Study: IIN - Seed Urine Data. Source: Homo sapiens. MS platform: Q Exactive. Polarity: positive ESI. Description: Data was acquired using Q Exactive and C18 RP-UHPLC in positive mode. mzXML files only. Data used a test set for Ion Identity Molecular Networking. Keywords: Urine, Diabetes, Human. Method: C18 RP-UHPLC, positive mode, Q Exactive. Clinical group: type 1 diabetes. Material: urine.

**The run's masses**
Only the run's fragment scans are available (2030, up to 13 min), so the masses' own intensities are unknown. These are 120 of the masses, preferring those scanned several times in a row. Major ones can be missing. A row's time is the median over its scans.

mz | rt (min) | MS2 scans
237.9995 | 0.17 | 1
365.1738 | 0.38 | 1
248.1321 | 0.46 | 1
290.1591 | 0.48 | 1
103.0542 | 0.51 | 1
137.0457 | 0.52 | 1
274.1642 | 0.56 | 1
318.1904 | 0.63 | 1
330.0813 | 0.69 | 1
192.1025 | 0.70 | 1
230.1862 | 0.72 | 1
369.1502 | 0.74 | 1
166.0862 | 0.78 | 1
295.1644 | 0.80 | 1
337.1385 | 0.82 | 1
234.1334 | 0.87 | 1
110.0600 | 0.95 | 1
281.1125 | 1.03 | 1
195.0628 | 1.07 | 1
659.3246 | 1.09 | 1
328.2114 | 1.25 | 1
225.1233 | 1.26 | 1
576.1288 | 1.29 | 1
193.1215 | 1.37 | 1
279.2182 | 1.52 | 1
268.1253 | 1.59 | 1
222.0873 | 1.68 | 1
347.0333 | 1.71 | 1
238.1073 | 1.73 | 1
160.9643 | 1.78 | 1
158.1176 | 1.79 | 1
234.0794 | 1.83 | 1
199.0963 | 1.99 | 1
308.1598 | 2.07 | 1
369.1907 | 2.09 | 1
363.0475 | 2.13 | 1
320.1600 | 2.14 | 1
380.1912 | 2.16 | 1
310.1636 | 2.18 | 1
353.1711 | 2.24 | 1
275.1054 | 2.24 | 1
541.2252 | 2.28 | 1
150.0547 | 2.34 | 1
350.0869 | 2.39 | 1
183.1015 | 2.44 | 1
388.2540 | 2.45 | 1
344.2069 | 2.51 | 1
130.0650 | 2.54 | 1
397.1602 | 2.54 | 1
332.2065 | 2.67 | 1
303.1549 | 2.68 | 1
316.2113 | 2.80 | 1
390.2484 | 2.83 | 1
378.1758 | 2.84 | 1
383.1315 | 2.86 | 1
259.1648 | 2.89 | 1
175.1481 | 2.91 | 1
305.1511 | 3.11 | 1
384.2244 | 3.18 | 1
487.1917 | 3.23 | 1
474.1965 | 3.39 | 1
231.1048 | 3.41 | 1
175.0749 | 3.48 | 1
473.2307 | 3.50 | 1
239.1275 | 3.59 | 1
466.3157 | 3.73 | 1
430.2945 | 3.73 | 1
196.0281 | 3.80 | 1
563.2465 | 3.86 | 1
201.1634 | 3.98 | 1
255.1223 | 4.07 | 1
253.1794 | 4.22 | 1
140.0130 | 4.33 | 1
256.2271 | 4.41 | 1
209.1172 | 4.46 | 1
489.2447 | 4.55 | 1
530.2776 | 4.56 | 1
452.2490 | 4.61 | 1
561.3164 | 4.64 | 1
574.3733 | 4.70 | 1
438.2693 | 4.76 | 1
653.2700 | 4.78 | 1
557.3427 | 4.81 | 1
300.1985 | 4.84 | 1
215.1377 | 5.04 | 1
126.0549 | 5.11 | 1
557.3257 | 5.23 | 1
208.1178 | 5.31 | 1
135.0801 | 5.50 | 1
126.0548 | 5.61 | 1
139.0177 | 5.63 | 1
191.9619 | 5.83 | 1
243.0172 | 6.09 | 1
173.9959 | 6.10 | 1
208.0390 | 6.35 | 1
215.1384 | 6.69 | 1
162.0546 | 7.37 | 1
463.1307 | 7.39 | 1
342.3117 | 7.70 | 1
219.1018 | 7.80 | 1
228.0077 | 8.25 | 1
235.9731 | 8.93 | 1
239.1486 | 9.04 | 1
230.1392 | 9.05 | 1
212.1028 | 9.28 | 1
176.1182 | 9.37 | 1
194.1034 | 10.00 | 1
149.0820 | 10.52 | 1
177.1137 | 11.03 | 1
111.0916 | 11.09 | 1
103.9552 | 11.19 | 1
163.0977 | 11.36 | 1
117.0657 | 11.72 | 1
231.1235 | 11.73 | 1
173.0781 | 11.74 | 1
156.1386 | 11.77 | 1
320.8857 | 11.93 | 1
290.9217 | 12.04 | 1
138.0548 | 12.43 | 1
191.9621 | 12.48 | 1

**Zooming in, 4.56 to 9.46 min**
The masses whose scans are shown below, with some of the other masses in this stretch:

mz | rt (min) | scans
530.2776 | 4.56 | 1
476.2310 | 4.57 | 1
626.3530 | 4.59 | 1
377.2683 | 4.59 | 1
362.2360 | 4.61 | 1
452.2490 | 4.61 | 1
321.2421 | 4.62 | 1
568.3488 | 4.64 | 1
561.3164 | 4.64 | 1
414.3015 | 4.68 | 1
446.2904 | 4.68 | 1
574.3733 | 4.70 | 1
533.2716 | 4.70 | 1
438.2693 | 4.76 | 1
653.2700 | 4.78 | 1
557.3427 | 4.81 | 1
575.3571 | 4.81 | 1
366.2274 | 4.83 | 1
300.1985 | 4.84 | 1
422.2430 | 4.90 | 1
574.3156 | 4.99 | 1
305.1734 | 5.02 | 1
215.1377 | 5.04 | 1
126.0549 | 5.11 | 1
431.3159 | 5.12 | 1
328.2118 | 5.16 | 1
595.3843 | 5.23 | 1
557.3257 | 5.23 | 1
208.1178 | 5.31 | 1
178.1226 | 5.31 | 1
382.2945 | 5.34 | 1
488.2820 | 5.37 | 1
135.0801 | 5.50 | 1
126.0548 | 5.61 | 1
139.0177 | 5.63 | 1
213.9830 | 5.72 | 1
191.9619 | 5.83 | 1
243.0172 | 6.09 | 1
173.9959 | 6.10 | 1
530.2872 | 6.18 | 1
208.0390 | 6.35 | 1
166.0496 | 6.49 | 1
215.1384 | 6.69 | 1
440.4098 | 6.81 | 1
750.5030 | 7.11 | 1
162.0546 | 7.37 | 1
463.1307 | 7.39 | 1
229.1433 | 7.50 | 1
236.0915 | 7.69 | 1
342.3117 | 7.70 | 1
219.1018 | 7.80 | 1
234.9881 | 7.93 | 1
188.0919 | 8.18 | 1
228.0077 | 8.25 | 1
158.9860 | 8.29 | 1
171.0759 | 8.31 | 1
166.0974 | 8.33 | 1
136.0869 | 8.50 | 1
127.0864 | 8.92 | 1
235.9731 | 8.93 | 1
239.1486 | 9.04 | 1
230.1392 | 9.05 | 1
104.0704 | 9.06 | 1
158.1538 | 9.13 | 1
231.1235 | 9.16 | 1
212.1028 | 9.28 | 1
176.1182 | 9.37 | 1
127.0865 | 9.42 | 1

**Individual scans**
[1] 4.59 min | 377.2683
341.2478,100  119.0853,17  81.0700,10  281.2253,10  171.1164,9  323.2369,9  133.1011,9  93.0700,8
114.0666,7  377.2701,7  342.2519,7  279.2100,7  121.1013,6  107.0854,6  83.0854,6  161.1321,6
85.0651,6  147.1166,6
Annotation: Ion formula C23H37O4+; adduct and structure open. Class: Steroids and steroid derivatives.
Annotated peaks: 81.0700 = C6H9+; 83.0854 = C6H11+; 85.0651 = C5H9O+; 93.0700 = C7H9+; 107.0854 = C8H11+; 119.0853 = C9H11+; 121.1013 = C9H13+; 133.1011 = C10H13+; 147.1166 = C11H15+; 161.1321 = C12H17+; 171.1164 = C13H15+; 279.2100 = C21H27+; 281.2253 = C21H29+; 323.2369 = C23H31O+ (3 H2O lost); 341.2478 = C23H33O2+ (2 H2O lost); 377.2701 = C23H37O4+ precursor
Ranked candidates for C23H36O4 [M+H]+: CC12CCC(O)CC1CCC1C2CCC2(C)C(C3COC(=O)C3)CCC12O (0.09); CC(CC(=O)O)C1CCC2C3C=CC4CC(O)CCC4(C)C3CC(O)C12C (0.04); CC(CCC(=O)O)C1CCC2C3CCC4CC(O)CCC4(C)C3CC3OC312 (0.03); not listed (0.84)

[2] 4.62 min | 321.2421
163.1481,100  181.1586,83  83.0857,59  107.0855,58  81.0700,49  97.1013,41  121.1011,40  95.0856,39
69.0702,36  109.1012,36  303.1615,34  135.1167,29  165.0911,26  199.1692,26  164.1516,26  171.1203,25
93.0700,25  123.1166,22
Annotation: Ion formula C20H33O3+; adduct and structure open.
Annotated peaks: 69.0702 = C5H9+; 81.0700 = C6H9+; 83.0857 = C6H11+; 93.0700 = C7H9+; 95.0856 = C7H11+; 97.1013 = C7H13+; 107.0855 = C8H11+; 109.1012 = C8H13+; 121.1011 = C9H13+; 123.1166 = C9H15+; 135.1167 = C10H15+; 163.1481 = C12H19+; 165.0911 = C10H13O2+; 181.1586 = C12H21O+; 199.1692 = C12H23O2+

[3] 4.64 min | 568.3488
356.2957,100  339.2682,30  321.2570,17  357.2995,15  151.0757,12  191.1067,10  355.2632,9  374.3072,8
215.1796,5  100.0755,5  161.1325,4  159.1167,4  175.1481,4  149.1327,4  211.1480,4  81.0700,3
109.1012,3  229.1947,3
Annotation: C30H50NO9+; most likely C30H49NO9 as [M+H]+. No structure assigned. Class: Steroids and steroid derivatives.
Annotated peaks: 100.0755 = C5H10NO+; 151.0757 = C9H11O2+; 191.1067 = C12H15O2+; 215.1796 = C16H23+; 339.2682 = C24H35O+; 355.2632 = C24H35O2+; 356.2957 = C24H38NO+
Ranked candidates for C30H49NO9 [M+H]+: CC(CCC(N)=O)C1CCC2C3CCC4CC(OC5OC(C(=O)O)C(O)C(O)C5O)CCC4(C)C3CC(O)C12C (in silico) (0.20); not listed (0.80)

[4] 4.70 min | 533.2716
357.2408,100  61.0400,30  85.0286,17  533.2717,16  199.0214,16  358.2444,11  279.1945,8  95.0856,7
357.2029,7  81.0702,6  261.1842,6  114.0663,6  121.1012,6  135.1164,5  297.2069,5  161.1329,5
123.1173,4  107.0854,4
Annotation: C27H42NaO9+; most likely C27H42O9 as [M+Na]+. No structure assigned.
Annotated peaks: 81.0702 = C6H9+; 85.0286 = C4H5O2+; 95.0856 = C7H11+; 107.0854 = C8H11+; 121.1012 = C9H13+; 123.1173 = C9H15+; 135.1164 = C10H15+; 161.1329 = C12H17+; 199.0214 = C6H8NaO6+; 261.1842 = C17H25O2+; 279.1945 = C17H27O3+; 297.2069 = C17H29O4+; 357.2029 = C20H30NaO4+; 357.2408 = C21H34NaO3+; 533.2717 = C27H42NaO9+ precursor

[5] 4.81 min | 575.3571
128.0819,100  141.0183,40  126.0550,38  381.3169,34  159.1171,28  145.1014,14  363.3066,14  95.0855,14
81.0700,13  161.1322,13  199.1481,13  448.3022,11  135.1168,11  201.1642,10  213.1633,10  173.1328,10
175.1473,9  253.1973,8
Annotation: Best ion formula, uncertain: C33H51O8+.

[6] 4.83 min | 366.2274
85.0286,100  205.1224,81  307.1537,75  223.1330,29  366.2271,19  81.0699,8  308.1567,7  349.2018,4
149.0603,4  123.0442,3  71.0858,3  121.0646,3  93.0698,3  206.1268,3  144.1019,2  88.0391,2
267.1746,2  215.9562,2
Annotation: Best ion formula, uncertain: C20H32NO5+.
Annotated peaks: 81.0699 = C6H9+; 85.0286 = C4H5O2+; 205.1224 = C13H17O2+; 223.1330 = C13H19O3+; 307.1537 = C17H23O5+ (C3H9N lost); 366.2271 = C20H32NO5+ precursor

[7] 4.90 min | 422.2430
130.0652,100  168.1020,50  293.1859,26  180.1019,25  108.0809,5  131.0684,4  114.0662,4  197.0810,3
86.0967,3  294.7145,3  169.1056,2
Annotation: C25H32N3O3+; most likely C25H31N3O3 as [M+H]+. No structure assigned.
Annotated peaks: 108.0809 = C7H10N+; 114.0662 = C4H8N3O+; 130.0652 = C9H8N+; 168.1020 = C9H14NO2+; 180.1019 = C10H14NO2+; 293.1859 = C16H25N2O3+

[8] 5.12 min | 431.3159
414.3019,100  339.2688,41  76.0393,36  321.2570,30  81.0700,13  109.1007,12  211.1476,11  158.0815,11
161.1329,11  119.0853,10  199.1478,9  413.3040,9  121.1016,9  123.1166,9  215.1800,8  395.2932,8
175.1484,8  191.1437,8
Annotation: Best ion formula, uncertain: C27H43O4+. Much of the strong signal is not assigned to this ion.

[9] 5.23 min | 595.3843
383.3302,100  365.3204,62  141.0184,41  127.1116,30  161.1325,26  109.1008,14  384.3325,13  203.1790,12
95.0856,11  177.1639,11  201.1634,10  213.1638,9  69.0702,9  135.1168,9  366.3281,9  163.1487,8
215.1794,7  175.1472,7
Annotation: Ion formula C33H55O9+; adduct and structure open. Class: Steroids and steroid derivatives.
Annotated peaks: 69.0702 = C5H9+; 95.0856 = C7H11+; 109.1008 = C8H13+; 127.1116 = C8H15O+; 135.1168 = C10H15+; 141.0184 = C6H5O4+; 161.1325 = C12H17+; 163.1487 = C12H19+; 175.1472 = C13H19+; 177.1639 = C13H21+; 201.1634 = C15H21+; 203.1790 = C15H23+; 213.1638 = C16H21+; 215.1794 = C16H23+; 365.3204 = C27H41+; 383.3302 = C27H43O+

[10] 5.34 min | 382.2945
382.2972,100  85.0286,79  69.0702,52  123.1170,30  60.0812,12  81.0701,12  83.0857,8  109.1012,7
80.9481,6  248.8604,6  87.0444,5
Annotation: Ion formula C22H40NO4+; adduct and structure open.
Annotated peaks: 60.0812 = C3H10N+; 69.0702 = C5H9+; 81.0701 = C6H9+; 83.0857 = C6H11+; 85.0286 = C4H5O2+; 87.0444 = C4H7O2+; 109.1012 = C8H13+; 123.1170 = C9H15+; 382.2972 = C22H40NO4+ precursor

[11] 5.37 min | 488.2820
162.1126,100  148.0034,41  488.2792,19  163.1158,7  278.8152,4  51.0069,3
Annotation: Small ions: 162.1126 C7H16NO3+. Ranked ion formulas (unconfirmed): C28H42NO4S+, score 0.33. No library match.

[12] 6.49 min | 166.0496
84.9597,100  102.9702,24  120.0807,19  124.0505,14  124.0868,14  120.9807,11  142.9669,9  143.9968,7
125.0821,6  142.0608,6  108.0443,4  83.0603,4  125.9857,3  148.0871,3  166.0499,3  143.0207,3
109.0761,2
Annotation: Best ion formula, uncertain: C8H8NO3+. The call may need more than this one scan. Much of the strong signal is not assigned to this ion.

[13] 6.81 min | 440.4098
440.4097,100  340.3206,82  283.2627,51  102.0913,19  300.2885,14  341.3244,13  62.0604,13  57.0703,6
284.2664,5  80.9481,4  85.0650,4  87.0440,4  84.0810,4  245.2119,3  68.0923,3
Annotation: C27H54NO3+; most likely C27H53NO3 as [M+H]+. No structure assigned. Class: Fatty Acyls.
Annotated peaks: 57.0703 = C4H9+; 62.0604 = C2H8NO+; 84.0810 = C5H10N+; 85.0650 = C5H9O+; 87.0440 = C4H7O2+; 102.0913 = C5H12NO+; 283.2627 = C18H35O2+; 300.2885 = C18H38NO2+; 340.3206 = C21H42NO2+; 440.4097 = C27H54NO3+ precursor
Ranked candidates for C27H53NO3 [M+H]+: CCCCCCCCCCCCCCCC(=O)OCCN1C(C)(C)CC(O)CC1(C)C (in silico) (0.20); not listed (0.80)

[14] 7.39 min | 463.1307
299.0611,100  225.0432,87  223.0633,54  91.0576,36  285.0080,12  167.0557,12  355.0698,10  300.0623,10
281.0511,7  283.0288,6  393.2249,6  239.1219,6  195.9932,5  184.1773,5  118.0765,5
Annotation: Likely siloxane background ion.

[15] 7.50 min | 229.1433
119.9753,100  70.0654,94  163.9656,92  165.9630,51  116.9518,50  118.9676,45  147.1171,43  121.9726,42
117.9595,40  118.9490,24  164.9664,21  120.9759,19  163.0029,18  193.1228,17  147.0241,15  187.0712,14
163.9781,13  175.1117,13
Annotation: Losses from the precursor: 2 H2O to 193.1228, 3 H2O to 175.1117. Small ions: 70.0654 C4H8N+. Formula: undetermined. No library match.

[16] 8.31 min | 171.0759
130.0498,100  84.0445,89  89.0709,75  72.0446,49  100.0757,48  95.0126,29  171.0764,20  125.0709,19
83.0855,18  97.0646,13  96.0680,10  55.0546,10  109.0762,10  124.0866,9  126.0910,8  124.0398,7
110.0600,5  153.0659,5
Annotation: Ion formula C7H11N2O3+; adduct and structure open.
Annotated peaks: 55.0546 = C4H7+; 72.0446 = C3H6NO+ (C4H5NO2 lost); 83.0855 = C6H11+ (CN2O3 lost); 84.0445 = C4H6NO+ (C3H5NO2 lost); 89.0709 = C3H9N2O+ (C4H2O2 lost); 95.0126 = C5H3O2+ (C2H8N2O lost); 97.0646 = C6H9O+ (CH2N2O2 lost); 100.0757 = C5H10NO+ (C2HNO2 lost); 109.0762 = C6H9N2+ (CH2O3 lost); 110.0600 = C6H8NO+ (CH3NO2 lost); 124.0398 = C6H6NO2+ (CH5NO lost); 125.0709 = C6H9N2O+ (CH2O2 lost); 130.0498 = C5H8NO3+ (C2H3N lost); 153.0659 = C7H9N2O2+ (H2O lost); 171.0764 = C7H11N2O3+ precursor

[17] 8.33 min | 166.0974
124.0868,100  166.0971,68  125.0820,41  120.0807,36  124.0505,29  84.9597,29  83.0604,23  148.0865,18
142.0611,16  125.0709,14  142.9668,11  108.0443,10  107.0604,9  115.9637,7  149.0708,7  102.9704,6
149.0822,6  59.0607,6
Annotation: C8H12N3O+; most likely C8H11N3O as [M+H]+. No structure assigned.
Annotated peaks: 59.0607 = C2H7N2+; 83.0604 = C4H7N2+ (C4H5NO lost); 107.0604 = C6H7N2+ (C2H5NO lost); 108.0443 = C6H6NO+ (C2H6N2 lost); 124.0505 = C5H6N3O+ (C3H6 lost); 124.0868 = C6H10N3+ (C2H2O lost); 125.0709 = C6H9N2O+ (C2H3N lost); 148.0865 = C8H10N3+ (H2O lost); 149.0708 = C8H9N2O+ (NH3 lost); 166.0971 = C8H12N3O+ precursor
Ranked candidates for C8H11N3O [M+H]+: CC(=O)Nc1cc(C)cc(N)n1 (in silico) (0.05); CC(=O)Nc1ccc(C)c(N)n1 (in silico) (0.03); CC(=O)Nc1nc(N)ccc1C (in silico) (0.03); not listed (0.89)

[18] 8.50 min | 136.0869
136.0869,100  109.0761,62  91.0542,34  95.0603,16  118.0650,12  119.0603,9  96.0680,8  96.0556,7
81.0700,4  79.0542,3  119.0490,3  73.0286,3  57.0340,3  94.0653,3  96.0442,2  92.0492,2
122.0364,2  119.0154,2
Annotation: Ion formula C7H10N3+; adduct and structure open.
Annotated peaks: 79.0542 = C6H7+ (CH3N3 lost); 81.0700 = C6H9+ (CHN3 lost); 94.0653 = C6H8N+ (CH2N2 lost); 95.0603 = C5H7N2+ (C2H3N lost); 96.0556 = C4H6N3+ (C3H4 lost); 109.0761 = C6H9N2+ (HCN lost); 119.0603 = C7H7N2+ (NH3 lost); 136.0869 = C7H10N3+ precursor

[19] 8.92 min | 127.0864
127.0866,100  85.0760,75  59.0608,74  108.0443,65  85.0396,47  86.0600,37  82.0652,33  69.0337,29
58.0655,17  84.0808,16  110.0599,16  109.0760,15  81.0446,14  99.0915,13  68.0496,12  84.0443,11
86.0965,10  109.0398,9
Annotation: Ion formula C6H11N2O+; adduct and structure open.
Annotated peaks: 58.0655 = C3H8N+ (C3H3NO lost); 59.0608 = C2H7N2+ (C4H4O lost); 68.0496 = C4H6N+ (C2H5NO lost); 69.0337 = C4H5O+ (C2H6N2 lost); 81.0446 = C4H5N2+ (C2H6O lost); 82.0652 = C5H8N+ (CH3NO lost); 84.0443 = C4H6NO+ (C2H5N lost); 84.0808 = C5H10N+ (HNCO lost); 85.0396 = C3H5N2O+ (C3H6 lost); 85.0760 = C4H9N2+ (C2H2O lost); 86.0600 = C4H8NO+ (C2H3N lost); 99.0915 = C5H11N2+ (CO lost); 109.0760 = C6H9N2+ (H2O lost); 110.0599 = C6H8NO+ (NH3 lost); 127.0866 = C6H11N2O+ precursor

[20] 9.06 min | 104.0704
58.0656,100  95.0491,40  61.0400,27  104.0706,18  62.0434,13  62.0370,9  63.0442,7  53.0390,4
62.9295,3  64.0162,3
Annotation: C4H10NO2+; most likely C4H9NO2 as [M+H]+. No structure assigned. Class: Carboxylic acids and derivatives.
Annotated peaks: 58.0656 = C3H8N+ (CH2O2 lost); 104.0706 = C4H10NO2+ precursor
Ranked candidates for C4H9NO2 [M+H]+: 2-aminobutyric acid, CCC(N)C(=O)O (0.43); Dimethylglycine, CN(C)CC(=O)O (0.08); not listed (0.49)

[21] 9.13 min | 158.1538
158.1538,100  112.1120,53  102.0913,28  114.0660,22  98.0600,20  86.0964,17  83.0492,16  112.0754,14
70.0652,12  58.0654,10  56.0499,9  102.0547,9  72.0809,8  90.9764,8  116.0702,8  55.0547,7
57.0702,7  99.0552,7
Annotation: C9H20NO+; most likely C9H19NO as [M+H]+. No structure assigned.
Annotated peaks: 55.0547 = C4H7+; 56.0499 = C3H6N+; 57.0702 = C4H9+; 58.0654 = C3H8N+; 70.0652 = C4H8N+ (C5H12O lost); 72.0809 = C4H10N+ (C5H10O lost); 83.0492 = C5H7O+; 86.0964 = C5H12N+ (C4H8O lost); 102.0913 = C5H12NO+ (C4H8 lost); 112.1120 = C7H14N+ (C2H6O lost); 158.1538 = C9H20NO+ precursor

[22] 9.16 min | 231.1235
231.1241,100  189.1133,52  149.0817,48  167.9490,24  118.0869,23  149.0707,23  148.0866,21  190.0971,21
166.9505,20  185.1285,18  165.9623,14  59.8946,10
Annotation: Ion formula C12H15N4O+; adduct and structure open. This ion alone may not settle the call.
Annotated peaks: 148.0866 = C8H10N3+ (C4H5NO lost); 149.0707 = C8H9N2O+ (C4H6N2 lost); 149.0817 = C7H9N4+ (C5H6O lost); 189.1133 = C10H13N4+ (C2H2O lost); 190.0971 = C10H12N3O+ (C2H3N lost); 231.1241 = C12H15N4O+ precursor

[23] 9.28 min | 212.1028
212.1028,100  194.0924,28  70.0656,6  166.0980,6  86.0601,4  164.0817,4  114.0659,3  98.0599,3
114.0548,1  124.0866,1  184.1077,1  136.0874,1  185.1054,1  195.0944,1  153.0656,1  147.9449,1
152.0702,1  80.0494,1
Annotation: C9H14N3O3+; most likely C9H13N3O3 as [M+H]+. No structure assigned.
Annotated peaks: 70.0656 = C4H8N+; 86.0601 = C4H8NO+; 98.0599 = C5H8NO+; 114.0548 = C5H8NO2+ (C4H6N2O lost); 114.0659 = C4H8N3O+ (C5H6O2 lost); 124.0866 = C6H10N3+ (C3H4O3 lost); 164.0817 = C8H10N3O+ (CH4O2 lost); 166.0980 = C8H12N3O+ (CH2O2 lost); 194.0924 = C9H12N3O2+ (H2O lost); 212.1028 = C9H14N3O3+ precursor

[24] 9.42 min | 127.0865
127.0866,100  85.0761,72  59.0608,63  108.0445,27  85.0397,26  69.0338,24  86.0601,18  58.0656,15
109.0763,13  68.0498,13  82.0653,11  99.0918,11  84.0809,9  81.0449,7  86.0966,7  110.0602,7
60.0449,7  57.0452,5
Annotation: Ion formula C6H11N2O+; adduct and structure open.
Annotated peaks: 57.0452 = C2H5N2+ (C4H6O lost); 58.0656 = C3H8N+ (C3H3NO lost); 59.0608 = C2H7N2+ (C4H4O lost); 60.0449 = C2H6NO+ (C4H5N lost); 68.0498 = C4H6N+ (C2H5NO lost); 69.0338 = C4H5O+ (C2H6N2 lost); 81.0449 = C4H5N2+ (C2H6O lost); 82.0653 = C5H8N+ (CH3NO lost); 84.0809 = C5H10N+ (HNCO lost); 85.0397 = C3H5N2O+ (C3H6 lost); 85.0761 = C4H9N2+ (C2H2O lost); 86.0601 = C4H8NO+ (C2H3N lost); 99.0918 = C5H11N2+ (CO lost); 109.0763 = C6H9N2+ (H2O lost); 110.0602 = C6H8NO+ (NH3 lost); 127.0866 = C6H11N2O+ precursor

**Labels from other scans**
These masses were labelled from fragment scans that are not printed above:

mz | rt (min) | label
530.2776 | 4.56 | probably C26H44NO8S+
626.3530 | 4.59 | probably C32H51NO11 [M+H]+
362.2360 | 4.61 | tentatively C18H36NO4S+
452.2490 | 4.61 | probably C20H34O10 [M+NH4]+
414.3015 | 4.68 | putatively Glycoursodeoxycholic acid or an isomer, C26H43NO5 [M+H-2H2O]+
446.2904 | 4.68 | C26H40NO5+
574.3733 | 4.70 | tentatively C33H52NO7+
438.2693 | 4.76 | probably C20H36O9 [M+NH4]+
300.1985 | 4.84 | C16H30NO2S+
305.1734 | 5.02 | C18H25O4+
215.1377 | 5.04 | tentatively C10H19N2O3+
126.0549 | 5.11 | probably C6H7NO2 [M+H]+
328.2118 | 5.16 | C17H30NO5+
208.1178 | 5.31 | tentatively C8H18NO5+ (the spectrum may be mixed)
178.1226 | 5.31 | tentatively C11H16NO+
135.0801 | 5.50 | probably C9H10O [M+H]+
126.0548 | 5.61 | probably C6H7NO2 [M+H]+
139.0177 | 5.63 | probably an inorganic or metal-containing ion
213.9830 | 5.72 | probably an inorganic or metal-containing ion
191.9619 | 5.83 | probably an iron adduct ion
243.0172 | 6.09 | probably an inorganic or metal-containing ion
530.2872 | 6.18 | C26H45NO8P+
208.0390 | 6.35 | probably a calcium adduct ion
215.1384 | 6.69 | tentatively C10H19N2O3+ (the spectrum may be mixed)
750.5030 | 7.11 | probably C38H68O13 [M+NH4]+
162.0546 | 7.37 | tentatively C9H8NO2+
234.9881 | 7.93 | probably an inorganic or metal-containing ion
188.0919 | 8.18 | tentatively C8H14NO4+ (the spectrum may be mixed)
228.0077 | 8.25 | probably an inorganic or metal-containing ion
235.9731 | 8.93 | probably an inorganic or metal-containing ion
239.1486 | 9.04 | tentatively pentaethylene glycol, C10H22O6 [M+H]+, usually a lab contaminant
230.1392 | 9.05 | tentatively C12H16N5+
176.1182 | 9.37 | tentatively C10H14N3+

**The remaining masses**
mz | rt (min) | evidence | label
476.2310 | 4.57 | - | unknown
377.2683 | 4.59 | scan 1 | C23H37O4+
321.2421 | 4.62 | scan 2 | C20H33O3+
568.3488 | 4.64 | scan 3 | probably C30H49NO9 [M+H]+
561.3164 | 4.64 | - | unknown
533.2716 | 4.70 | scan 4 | probably C27H42O9 [M+Na]+
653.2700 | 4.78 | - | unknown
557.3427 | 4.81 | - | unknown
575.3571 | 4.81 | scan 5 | tentatively C33H51O8+
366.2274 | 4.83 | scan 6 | tentatively C20H32NO5+
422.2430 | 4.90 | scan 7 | probably C25H31N3O3 [M+H]+
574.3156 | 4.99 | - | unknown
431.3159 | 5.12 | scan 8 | tentatively C27H43O4+ (the spectrum may be mixed)
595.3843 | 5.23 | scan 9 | C33H55O9+
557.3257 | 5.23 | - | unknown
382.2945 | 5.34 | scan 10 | C22H40NO4+
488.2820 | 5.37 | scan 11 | unknown
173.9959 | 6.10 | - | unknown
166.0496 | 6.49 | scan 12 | tentatively C8H8NO3+ (the spectrum may be mixed)
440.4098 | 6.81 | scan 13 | probably C27H53NO3 [M+H]+
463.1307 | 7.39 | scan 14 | probably a siloxane background ion
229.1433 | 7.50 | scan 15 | unknown
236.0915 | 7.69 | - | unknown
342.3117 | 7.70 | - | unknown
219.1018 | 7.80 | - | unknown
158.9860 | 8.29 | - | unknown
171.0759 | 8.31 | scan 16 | C7H11N2O3+
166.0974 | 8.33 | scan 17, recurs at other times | probably C8H11N3O [M+H]+ (perhaps background, or a peak's tail)
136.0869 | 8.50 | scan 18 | C7H10N3+
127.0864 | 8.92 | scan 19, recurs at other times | C6H11N2O+ (perhaps background, or a peak's tail)
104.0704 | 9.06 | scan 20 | probably C4H9NO2 [M+H]+
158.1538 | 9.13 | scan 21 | probably C9H19NO [M+H]+
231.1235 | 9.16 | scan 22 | probably C12H15N4O+
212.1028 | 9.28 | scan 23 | probably C9H13N3O3 [M+H]+
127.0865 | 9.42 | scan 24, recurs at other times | C6H11N2O+ (perhaps background, or a peak's tail)